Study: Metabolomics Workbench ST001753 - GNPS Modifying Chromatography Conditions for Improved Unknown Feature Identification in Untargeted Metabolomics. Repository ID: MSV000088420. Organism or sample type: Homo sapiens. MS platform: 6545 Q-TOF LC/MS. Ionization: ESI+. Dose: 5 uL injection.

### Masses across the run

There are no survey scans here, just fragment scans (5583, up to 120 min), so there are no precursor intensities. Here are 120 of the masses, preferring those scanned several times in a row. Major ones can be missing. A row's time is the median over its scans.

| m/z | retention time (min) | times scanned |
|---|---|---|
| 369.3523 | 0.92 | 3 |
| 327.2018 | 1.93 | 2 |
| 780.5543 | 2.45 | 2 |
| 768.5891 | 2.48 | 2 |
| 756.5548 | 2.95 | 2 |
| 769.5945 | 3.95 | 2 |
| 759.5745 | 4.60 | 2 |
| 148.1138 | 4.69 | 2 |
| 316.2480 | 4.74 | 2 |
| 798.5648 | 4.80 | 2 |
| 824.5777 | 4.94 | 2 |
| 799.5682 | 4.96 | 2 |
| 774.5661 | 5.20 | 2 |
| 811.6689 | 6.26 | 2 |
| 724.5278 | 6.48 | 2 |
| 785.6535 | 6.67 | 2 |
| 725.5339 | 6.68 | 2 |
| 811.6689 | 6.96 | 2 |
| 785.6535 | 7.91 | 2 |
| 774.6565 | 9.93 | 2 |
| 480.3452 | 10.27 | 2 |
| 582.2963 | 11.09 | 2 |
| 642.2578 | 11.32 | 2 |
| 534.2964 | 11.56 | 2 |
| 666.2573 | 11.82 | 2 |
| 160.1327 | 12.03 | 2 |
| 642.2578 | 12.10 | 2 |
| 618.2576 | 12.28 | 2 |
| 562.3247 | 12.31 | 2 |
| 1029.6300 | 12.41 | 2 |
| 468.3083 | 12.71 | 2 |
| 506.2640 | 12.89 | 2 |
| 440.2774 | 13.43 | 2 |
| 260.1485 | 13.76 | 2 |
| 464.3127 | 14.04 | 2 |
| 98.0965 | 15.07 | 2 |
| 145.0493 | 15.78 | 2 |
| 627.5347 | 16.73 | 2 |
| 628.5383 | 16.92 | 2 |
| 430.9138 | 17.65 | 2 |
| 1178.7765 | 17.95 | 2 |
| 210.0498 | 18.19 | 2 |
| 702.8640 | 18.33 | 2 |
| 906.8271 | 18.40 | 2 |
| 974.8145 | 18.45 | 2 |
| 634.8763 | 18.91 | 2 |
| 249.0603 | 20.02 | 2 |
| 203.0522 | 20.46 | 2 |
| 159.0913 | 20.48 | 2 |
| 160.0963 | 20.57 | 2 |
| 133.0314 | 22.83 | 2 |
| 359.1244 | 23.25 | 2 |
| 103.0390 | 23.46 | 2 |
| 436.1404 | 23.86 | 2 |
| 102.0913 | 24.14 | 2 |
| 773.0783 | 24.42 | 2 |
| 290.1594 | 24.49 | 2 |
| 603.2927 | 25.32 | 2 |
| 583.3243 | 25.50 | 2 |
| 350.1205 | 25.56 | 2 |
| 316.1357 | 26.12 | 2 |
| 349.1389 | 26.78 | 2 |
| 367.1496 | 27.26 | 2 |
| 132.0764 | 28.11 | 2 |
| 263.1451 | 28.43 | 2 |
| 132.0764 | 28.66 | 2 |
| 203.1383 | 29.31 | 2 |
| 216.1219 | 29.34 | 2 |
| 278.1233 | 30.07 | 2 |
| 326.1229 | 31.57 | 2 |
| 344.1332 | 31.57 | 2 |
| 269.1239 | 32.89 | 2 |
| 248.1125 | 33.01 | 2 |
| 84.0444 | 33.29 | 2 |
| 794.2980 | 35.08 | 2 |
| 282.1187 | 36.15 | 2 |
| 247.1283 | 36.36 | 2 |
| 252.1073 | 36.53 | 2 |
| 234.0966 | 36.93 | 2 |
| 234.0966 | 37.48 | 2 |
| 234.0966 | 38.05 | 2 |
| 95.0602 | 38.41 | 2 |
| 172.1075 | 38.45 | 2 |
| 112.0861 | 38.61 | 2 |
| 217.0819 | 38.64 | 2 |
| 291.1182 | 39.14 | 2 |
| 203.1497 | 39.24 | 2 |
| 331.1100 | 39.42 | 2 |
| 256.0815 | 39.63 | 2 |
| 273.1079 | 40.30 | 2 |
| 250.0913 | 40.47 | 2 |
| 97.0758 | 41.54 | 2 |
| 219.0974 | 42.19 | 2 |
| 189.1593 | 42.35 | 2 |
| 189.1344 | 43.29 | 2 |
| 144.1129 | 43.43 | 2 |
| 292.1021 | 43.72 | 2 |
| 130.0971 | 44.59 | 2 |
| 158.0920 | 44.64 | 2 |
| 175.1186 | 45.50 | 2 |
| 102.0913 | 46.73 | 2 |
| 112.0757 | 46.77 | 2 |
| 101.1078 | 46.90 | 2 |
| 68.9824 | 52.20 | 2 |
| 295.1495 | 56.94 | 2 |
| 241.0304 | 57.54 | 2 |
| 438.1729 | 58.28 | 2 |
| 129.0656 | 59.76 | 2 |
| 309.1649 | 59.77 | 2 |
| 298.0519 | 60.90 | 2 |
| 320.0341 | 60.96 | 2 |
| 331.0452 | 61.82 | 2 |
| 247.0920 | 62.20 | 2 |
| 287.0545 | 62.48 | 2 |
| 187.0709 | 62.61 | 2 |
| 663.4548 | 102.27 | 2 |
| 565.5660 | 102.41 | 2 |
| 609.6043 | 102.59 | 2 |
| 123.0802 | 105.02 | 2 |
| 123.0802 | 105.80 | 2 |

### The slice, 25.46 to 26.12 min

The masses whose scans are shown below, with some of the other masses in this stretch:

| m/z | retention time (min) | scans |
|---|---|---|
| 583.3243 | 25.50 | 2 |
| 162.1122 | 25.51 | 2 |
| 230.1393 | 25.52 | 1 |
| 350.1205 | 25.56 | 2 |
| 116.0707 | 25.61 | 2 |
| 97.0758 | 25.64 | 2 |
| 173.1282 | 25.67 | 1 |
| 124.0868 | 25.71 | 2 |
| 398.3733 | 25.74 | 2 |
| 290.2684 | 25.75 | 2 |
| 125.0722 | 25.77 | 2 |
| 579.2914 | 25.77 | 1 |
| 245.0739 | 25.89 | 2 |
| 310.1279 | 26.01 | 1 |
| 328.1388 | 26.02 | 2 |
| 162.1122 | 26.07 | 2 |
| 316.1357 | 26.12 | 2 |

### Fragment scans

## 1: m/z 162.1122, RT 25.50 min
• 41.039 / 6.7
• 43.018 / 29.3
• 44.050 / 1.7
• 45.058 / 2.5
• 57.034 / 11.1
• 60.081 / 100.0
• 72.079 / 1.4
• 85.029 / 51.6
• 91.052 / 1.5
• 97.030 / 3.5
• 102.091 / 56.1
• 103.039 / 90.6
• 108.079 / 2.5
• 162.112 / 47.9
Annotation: Ion formula C7H16NO3+; adduct and structure open. Likely class: Organonitrogen compounds.
Peaks:
m/z 162.112 C7H16NO3+ precursor
m/z 103.039 C4H7O3+ (loss of C3H9N)
m/z 102.091 C5H12NO+ (loss of C2H4O2)
m/z 85.029 C4H5O2+
m/z 60.081 C3H10N+
m/z 57.034 C3H5O+
m/z 43.018 C2H3O+
m/z 41.039 C3H5+

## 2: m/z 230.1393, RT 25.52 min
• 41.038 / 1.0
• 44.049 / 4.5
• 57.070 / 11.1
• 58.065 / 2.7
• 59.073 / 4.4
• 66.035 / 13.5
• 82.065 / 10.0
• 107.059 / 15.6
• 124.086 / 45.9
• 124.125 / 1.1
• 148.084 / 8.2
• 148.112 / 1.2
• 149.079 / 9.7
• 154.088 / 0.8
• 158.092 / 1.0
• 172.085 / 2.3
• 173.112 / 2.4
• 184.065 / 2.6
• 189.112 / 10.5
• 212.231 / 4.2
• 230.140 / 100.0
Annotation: Ion formula C12H16N5+; adduct and structure open. Likely class: Diazines.
Peaks:
m/z 230.140 C12H16N5+ precursor
m/z 124.086 C6H10N3+
m/z 107.059 C6H7N2+
m/z 82.065 C5H8N+
m/z 66.035 C4H4N+
m/z 58.065 C3H8N+
m/z 57.070 C4H9+
m/z 44.049 C2H6N+

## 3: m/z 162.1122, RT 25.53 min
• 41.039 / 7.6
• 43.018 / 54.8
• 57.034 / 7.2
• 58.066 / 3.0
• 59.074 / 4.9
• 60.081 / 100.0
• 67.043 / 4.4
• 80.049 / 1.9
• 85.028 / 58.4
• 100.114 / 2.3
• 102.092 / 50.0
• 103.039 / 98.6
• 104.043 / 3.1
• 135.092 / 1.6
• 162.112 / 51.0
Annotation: Ion formula C7H16NO3+; adduct and structure open. Likely class: Organonitrogen compounds.
Peaks:
m/z 162.112 C7H16NO3+ precursor
m/z 103.039 C4H7O3+ (loss of C3H9N)
m/z 102.092 C5H12NO+ (loss of C2H4O2)
m/z 85.028 C4H5O2+
m/z 60.081 C3H10N+
m/z 57.034 C3H5O+
m/z 43.018 C2H3O+
m/z 41.039 C3H5+

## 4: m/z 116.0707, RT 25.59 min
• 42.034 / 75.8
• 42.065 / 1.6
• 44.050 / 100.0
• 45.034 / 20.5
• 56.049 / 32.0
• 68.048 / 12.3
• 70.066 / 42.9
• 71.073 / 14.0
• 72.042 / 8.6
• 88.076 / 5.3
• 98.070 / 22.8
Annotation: Ion formula C5H10NO2+; adduct and structure open.
Peaks:
m/z 88.076 C4H10NO+ (loss of CO)
m/z 70.066 C4H8N+ (loss of CH2O2)
m/z 56.049 C3H6N+ (loss of C2H4O2)
m/z 45.034 C2H5O+ (loss of C3H5NO)
m/z 44.050 C2H6N+ (loss of C3H4O2)
m/z 42.034 C2H4N+ (loss of C3H6O2)

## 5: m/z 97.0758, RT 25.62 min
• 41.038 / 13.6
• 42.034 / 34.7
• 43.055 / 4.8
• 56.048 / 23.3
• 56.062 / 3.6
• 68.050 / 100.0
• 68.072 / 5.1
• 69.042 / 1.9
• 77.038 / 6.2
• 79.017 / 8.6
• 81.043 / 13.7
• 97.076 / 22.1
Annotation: Ion C5H9N2+, likely [M+H]+ of C5H8N2; structure open.
Peaks:
m/z 97.076 C5H9N2+ precursor
m/z 68.050 C4H6N+ (loss of CH3N)
m/z 43.055 C3H7+ (loss of C2H2N2)
m/z 42.034 C2H4N+ (loss of C3H5N)
m/z 41.038 C3H5+ (loss of C2H4N2)

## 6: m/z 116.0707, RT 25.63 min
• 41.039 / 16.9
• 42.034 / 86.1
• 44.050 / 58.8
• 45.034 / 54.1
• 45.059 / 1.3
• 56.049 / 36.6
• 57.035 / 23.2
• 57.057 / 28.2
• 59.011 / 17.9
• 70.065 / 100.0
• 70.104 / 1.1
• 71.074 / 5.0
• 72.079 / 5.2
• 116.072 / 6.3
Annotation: Ion formula C5H10NO2+; adduct and structure open.
Peaks:
m/z 70.065 C4H8N+ (loss of CH2O2)
m/z 56.049 C3H6N+ (loss of C2H4O2)
m/z 45.034 C2H5O+ (loss of C3H5NO)
m/z 44.050 C2H6N+ (loss of C3H4O2)
m/z 42.034 C2H4N+ (loss of C3H6O2)
m/z 41.039 C3H5+ (loss of C2H5NO2)

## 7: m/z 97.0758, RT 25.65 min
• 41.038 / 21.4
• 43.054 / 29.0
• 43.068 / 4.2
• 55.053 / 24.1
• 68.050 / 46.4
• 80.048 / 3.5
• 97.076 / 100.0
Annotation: Ion C5H9N2+, likely [M+H]+ of C5H8N2; structure open.
Ranked candidates for C5H8N2 [M+H]+:
3,5-Dimethylpyrazole, Cc1cc(C)[nH]n1: 0.35
Pyrrolidine-1-carbonitrile, N#CN1CCCC1: 0.05
something else: 0.60
Peaks:
m/z 97.076 C5H9N2+ precursor
m/z 68.050 C4H6N+ (loss of CH3N)
m/z 43.054 C3H7+ (loss of C2H2N2)
m/z 41.038 C3H5+ (loss of C2H4N2)

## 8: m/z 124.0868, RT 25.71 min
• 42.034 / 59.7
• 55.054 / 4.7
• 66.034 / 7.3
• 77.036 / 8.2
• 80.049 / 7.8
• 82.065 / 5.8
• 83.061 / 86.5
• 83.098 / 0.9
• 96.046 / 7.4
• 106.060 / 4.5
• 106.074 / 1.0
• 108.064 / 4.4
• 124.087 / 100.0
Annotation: Ion formula C6H10N3+; adduct and structure open.
Peaks:
m/z 124.087 C6H10N3+ precursor
m/z 83.061 C4H7N2+ (loss of C2H3N)
m/z 82.065 C5H8N+ (loss of CH2N2)
m/z 80.049 C5H6N+ (loss of CH4N2)
m/z 66.034 C4H4N+ (loss of C2H6N2)
m/z 55.054 C4H7+ (loss of C2H3N3)
m/z 42.034 C2H4N+ (loss of C4H6N2)

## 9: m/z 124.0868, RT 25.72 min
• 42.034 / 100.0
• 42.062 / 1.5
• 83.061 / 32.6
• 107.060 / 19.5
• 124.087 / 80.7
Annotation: Ion formula C6H10N3+; adduct and structure open.
Peaks:
m/z 124.087 C6H10N3+ precursor
m/z 107.060 C6H7N2+ (loss of NH3)
m/z 83.061 C4H7N2+ (loss of C2H3N)
m/z 42.034 C2H4N+ (loss of C4H6N2)

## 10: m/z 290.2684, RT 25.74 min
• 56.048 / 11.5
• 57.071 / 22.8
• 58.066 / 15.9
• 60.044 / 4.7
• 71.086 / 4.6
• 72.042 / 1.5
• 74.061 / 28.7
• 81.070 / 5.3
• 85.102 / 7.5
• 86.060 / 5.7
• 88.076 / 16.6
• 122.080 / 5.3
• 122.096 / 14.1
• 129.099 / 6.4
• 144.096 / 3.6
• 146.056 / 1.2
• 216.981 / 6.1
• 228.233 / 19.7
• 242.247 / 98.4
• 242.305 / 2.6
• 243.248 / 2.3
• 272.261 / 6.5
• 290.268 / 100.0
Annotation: Ion formula C16H36NO3+; adduct and structure open. Likely class: Organonitrogen compounds.
Peaks:
m/z 290.268 C16H36NO3+ precursor
m/z 242.247 C15H32NO+ (loss of CH4O2)
m/z 228.233 C14H30NO+ (loss of C2H6O2)
m/z 122.096 C8H12N+
m/z 122.080 C4H12NO3+
m/z 88.076 C4H10NO+
m/z 86.060 C4H8NO+
m/z 81.070 C6H9+
m/z 74.061 C3H8NO+
m/z 71.086 C5H11+
m/z 60.044 C2H6NO+
m/z 57.071 C4H9+

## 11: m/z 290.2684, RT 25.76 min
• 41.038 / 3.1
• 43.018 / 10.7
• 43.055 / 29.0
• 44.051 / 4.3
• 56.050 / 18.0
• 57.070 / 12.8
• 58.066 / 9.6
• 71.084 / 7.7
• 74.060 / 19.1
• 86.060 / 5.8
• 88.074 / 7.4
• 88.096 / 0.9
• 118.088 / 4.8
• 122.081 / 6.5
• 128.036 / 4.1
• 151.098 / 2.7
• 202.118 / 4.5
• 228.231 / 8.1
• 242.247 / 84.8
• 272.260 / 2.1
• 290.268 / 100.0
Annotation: Ion formula C16H36NO3+; adduct and structure open. Likely class: Organonitrogen compounds.
Peaks:
m/z 290.268 C16H36NO3+ precursor
m/z 242.247 C15H32NO+ (loss of CH4O2)
m/z 228.231 C14H30NO+ (loss of C2H6O2)
m/z 122.081 C4H12NO3+
m/z 86.060 C4H8NO+
m/z 74.060 C3H8NO+
m/z 58.066 C3H8N+
m/z 57.070 C4H9+
m/z 56.050 C3H6N+
m/z 43.055 C3H7+
m/z 43.018 C2H3O+

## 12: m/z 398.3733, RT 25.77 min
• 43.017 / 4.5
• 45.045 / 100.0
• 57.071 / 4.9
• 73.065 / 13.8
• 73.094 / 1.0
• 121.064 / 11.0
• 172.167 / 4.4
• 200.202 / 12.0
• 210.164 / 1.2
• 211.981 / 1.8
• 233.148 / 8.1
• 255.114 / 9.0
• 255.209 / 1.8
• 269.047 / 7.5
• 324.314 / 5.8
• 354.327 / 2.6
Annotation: Tentative formulas, best first: C23H48N3O2+ 0.46. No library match.

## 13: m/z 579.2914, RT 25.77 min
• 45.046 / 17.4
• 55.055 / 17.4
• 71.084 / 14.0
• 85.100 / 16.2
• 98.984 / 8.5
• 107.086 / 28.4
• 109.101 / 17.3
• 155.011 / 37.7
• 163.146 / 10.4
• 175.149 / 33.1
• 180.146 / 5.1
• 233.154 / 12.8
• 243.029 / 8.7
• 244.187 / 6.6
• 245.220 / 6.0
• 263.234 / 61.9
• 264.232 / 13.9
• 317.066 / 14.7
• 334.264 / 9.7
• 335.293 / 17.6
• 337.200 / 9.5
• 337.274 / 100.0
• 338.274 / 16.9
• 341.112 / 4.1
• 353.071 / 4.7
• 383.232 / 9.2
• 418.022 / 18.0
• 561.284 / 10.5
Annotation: Ion formula probably C27H48O11P+. Likely class: Glycerophospholipids.
Peaks:
m/z 561.284 C27H46O10P+ (loss of H2O)
m/z 383.232 C21H36O4P+
m/z 337.274 C21H37O3+
m/z 337.200 C19H29O5+
m/z 335.293 C22H39O2+
m/z 317.066 C16H13O7+
m/z 243.029 C13H7O5+
m/z 233.154 C15H21O2+
m/z 175.149 C13H19+
m/z 155.011 C3H8O5P+
m/z 109.101 C8H13+
m/z 107.086 C8H11+
m/z 98.984 H4O4P+
m/z 55.055 C4H7+

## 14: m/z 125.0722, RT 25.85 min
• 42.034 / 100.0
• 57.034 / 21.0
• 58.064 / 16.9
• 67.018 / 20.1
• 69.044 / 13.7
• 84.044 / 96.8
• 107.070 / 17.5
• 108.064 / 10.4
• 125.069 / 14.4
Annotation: Ion formula C6H9N2O+; adduct and structure open.
Peaks:
m/z 125.069 C6H9N2O+ precursor
m/z 84.044 C4H6NO+ (loss of C2H3N)
m/z 69.044 C3H5N2+ (loss of C3H4O)
m/z 67.018 C4H3O+ (loss of C2H6N2)
m/z 58.064 C3H8N+ (loss of C3HNO)
m/z 57.034 C3H5O+ (loss of C3H4N2)
m/z 42.034 C2H4N+ (loss of C4H5NO)

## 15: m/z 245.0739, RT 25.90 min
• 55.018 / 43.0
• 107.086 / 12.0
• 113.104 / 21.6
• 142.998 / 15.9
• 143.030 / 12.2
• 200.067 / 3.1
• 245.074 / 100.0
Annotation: Low-mass fragments fit 107.086 C8H11+, 55.018 C3H3O+. Formula: undetermined. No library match.

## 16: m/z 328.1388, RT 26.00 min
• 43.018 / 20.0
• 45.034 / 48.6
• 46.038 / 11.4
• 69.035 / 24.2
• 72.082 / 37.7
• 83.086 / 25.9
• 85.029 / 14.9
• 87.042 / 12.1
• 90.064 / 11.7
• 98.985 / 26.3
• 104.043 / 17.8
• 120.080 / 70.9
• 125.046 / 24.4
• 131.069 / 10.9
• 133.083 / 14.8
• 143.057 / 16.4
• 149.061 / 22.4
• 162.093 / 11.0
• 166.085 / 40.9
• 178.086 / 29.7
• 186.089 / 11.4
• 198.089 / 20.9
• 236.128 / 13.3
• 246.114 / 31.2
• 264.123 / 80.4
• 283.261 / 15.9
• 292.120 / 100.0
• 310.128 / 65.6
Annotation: Ion C15H22NO7+, likely [M+H]+ of C15H21NO7; structure open.
Peaks:
m/z 310.128 C15H20NO6+ (loss of H2O)
m/z 264.123 C14H18NO4+ (loss of CH2O2 + H2O)
m/z 236.128 C13H18NO3+ (loss of C2H4O4)
m/z 198.089 C10H14O4+•
m/z 178.086 C10H12NO2+
m/z 166.085 C9H12NO2+
m/z 131.069 C6H11O3+
m/z 120.080 C8H10N+
m/z 85.029 C4H5O2+
m/z 83.086 C6H11+
m/z 72.082 C4H10N+
m/z 45.034 C2H5O+
m/z 43.018 C2H3O+

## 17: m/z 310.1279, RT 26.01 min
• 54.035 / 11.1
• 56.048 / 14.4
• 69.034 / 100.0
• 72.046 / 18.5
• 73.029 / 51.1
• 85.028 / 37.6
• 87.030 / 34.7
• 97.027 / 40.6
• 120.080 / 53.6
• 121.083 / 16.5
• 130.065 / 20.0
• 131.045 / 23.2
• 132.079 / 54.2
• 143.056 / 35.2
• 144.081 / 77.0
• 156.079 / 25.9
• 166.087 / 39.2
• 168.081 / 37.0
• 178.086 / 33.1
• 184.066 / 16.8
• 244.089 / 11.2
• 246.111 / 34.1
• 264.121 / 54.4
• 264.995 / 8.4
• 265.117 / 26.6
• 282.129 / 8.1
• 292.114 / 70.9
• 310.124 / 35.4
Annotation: Appears at about the same time as scan 16, and together they fit one molecule, C15H21NO7, as [M+H]+ there and [M+H-H2O]+ here. That would make the ion C15H20NO6+.
Peaks:
m/z 246.111 C14H16NO3+ (loss of CH2O2 + H2O)
m/z 178.086 C10H12NO2+
m/z 168.081 C12H10N+
m/z 144.081 C10H10N+
m/z 130.065 C9H8N+
m/z 120.080 C8H10N+
m/z 97.027 C5H5O2+
m/z 85.028 C4H5O2+
m/z 73.029 C3H5O2+
m/z 69.034 C4H5O+

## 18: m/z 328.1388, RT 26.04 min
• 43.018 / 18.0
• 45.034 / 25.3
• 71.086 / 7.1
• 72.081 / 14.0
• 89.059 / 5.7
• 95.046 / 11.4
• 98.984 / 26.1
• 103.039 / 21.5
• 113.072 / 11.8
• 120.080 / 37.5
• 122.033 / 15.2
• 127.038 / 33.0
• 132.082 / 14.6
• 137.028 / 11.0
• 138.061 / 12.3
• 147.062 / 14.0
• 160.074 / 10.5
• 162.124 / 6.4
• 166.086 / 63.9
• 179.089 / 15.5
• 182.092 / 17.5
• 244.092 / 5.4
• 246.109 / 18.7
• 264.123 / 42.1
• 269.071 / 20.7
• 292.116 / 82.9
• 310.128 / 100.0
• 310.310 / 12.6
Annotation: Ion C15H22NO7+, likely [M+H]+ of C15H21NO7; structure open.
Ranked candidates for C15H21NO7 [M+H]+:
O=CC(NC(Cc1ccccc1)C(=O)O)C(O)C(O)C(O)CO: 0.08
NC(Cc1ccccc1)C(=O)OC(C=O)C(O)C(O)C(O)CO: 0.04
something else: 0.88
Peaks:
m/z 310.128 C15H20NO6+ (loss of H2O)
m/z 292.116 C15H18NO5+ (loss of 2 H2O)
m/z 264.123 C14H18NO4+ (loss of CH2O2 + H2O)
m/z 166.086 C9H12NO2+
m/z 120.080 C8H10N+
m/z 103.039 C4H7O3+
m/z 72.081 C4H10N+
m/z 71.086 C5H11+
m/z 45.034 C2H5O+
m/z 43.018 C2H3O+

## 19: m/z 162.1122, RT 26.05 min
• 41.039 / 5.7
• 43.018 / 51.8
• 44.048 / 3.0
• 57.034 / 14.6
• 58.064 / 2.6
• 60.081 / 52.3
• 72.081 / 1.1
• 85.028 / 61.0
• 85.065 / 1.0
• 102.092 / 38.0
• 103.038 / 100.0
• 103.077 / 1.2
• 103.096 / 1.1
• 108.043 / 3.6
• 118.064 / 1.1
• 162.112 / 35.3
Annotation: Ion formula C7H16NO3+; adduct and structure open. Likely class: Organonitrogen compounds.
Peaks:
m/z 162.112 C7H16NO3+ precursor
m/z 103.038 C4H7O3+ (loss of C3H9N)
m/z 102.092 C5H12NO+ (loss of C2H4O2)
m/z 85.028 C4H5O2+
m/z 60.081 C3H10N+
m/z 57.034 C3H5O+
m/z 43.018 C2H3O+
m/z 41.039 C3H5+

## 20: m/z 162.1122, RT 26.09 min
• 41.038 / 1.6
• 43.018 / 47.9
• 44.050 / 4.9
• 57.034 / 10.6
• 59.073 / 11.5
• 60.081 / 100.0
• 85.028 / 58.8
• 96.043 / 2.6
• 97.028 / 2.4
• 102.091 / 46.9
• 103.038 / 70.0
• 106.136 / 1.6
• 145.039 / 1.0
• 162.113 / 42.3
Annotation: Ion formula C7H16NO3+; adduct and structure open. Likely class: Organonitrogen compounds.
Peaks:
m/z 162.113 C7H16NO3+ precursor
m/z 103.038 C4H7O3+ (loss of C3H9N)
m/z 102.091 C5H12NO+ (loss of C2H4O2)
m/z 85.028 C4H5O2+
m/z 60.081 C3H10N+
m/z 57.034 C3H5O+
m/z 44.050 C2H6N+
m/z 43.018 C2H3O+

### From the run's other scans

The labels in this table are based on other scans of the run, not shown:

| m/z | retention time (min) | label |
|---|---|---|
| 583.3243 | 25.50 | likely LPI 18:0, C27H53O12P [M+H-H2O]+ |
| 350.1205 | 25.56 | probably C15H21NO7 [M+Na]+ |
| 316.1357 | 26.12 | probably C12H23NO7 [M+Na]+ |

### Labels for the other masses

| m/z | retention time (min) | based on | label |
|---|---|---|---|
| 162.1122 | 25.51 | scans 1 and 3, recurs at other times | C7H16NO3+ (perhaps background, or a peak's tail) |
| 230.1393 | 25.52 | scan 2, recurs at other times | C12H16N5+ (perhaps background, or a peak's tail) |
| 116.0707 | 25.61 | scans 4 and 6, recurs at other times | C5H10NO2+ (perhaps background, or a peak's tail) |
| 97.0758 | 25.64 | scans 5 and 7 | probably C5H8N2 [M+H]+ |
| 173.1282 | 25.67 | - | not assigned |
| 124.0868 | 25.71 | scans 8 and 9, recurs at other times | C6H10N3+ (perhaps background, or a peak's tail) |
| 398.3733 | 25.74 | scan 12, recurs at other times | not assigned (perhaps background, or a peak's tail) |
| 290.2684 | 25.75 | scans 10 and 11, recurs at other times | C16H36NO3+ (perhaps background, or a peak's tail) |
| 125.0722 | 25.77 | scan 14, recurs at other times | C6H9N2O+ (perhaps background, or a peak's tail) |
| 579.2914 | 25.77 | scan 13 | tentatively C27H48O11P+ |
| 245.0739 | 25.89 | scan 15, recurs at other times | not assigned (perhaps background, or a peak's tail) |
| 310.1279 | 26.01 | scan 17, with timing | probably [M+H-H2O]+ of the molecule that gives 328.1388 (C15H21NO7) |
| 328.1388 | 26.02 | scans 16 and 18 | probably C15H21NO7 [M+H]+ |
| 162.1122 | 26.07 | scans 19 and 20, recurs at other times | C7H16NO3+ (perhaps background, or a peak's tail) |

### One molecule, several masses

- At 26.02 min, 2 masses probably come from one molecule, C15H21NO7: 328.1388 [M+H]+ and 310.1279 [M+H-H2O]+.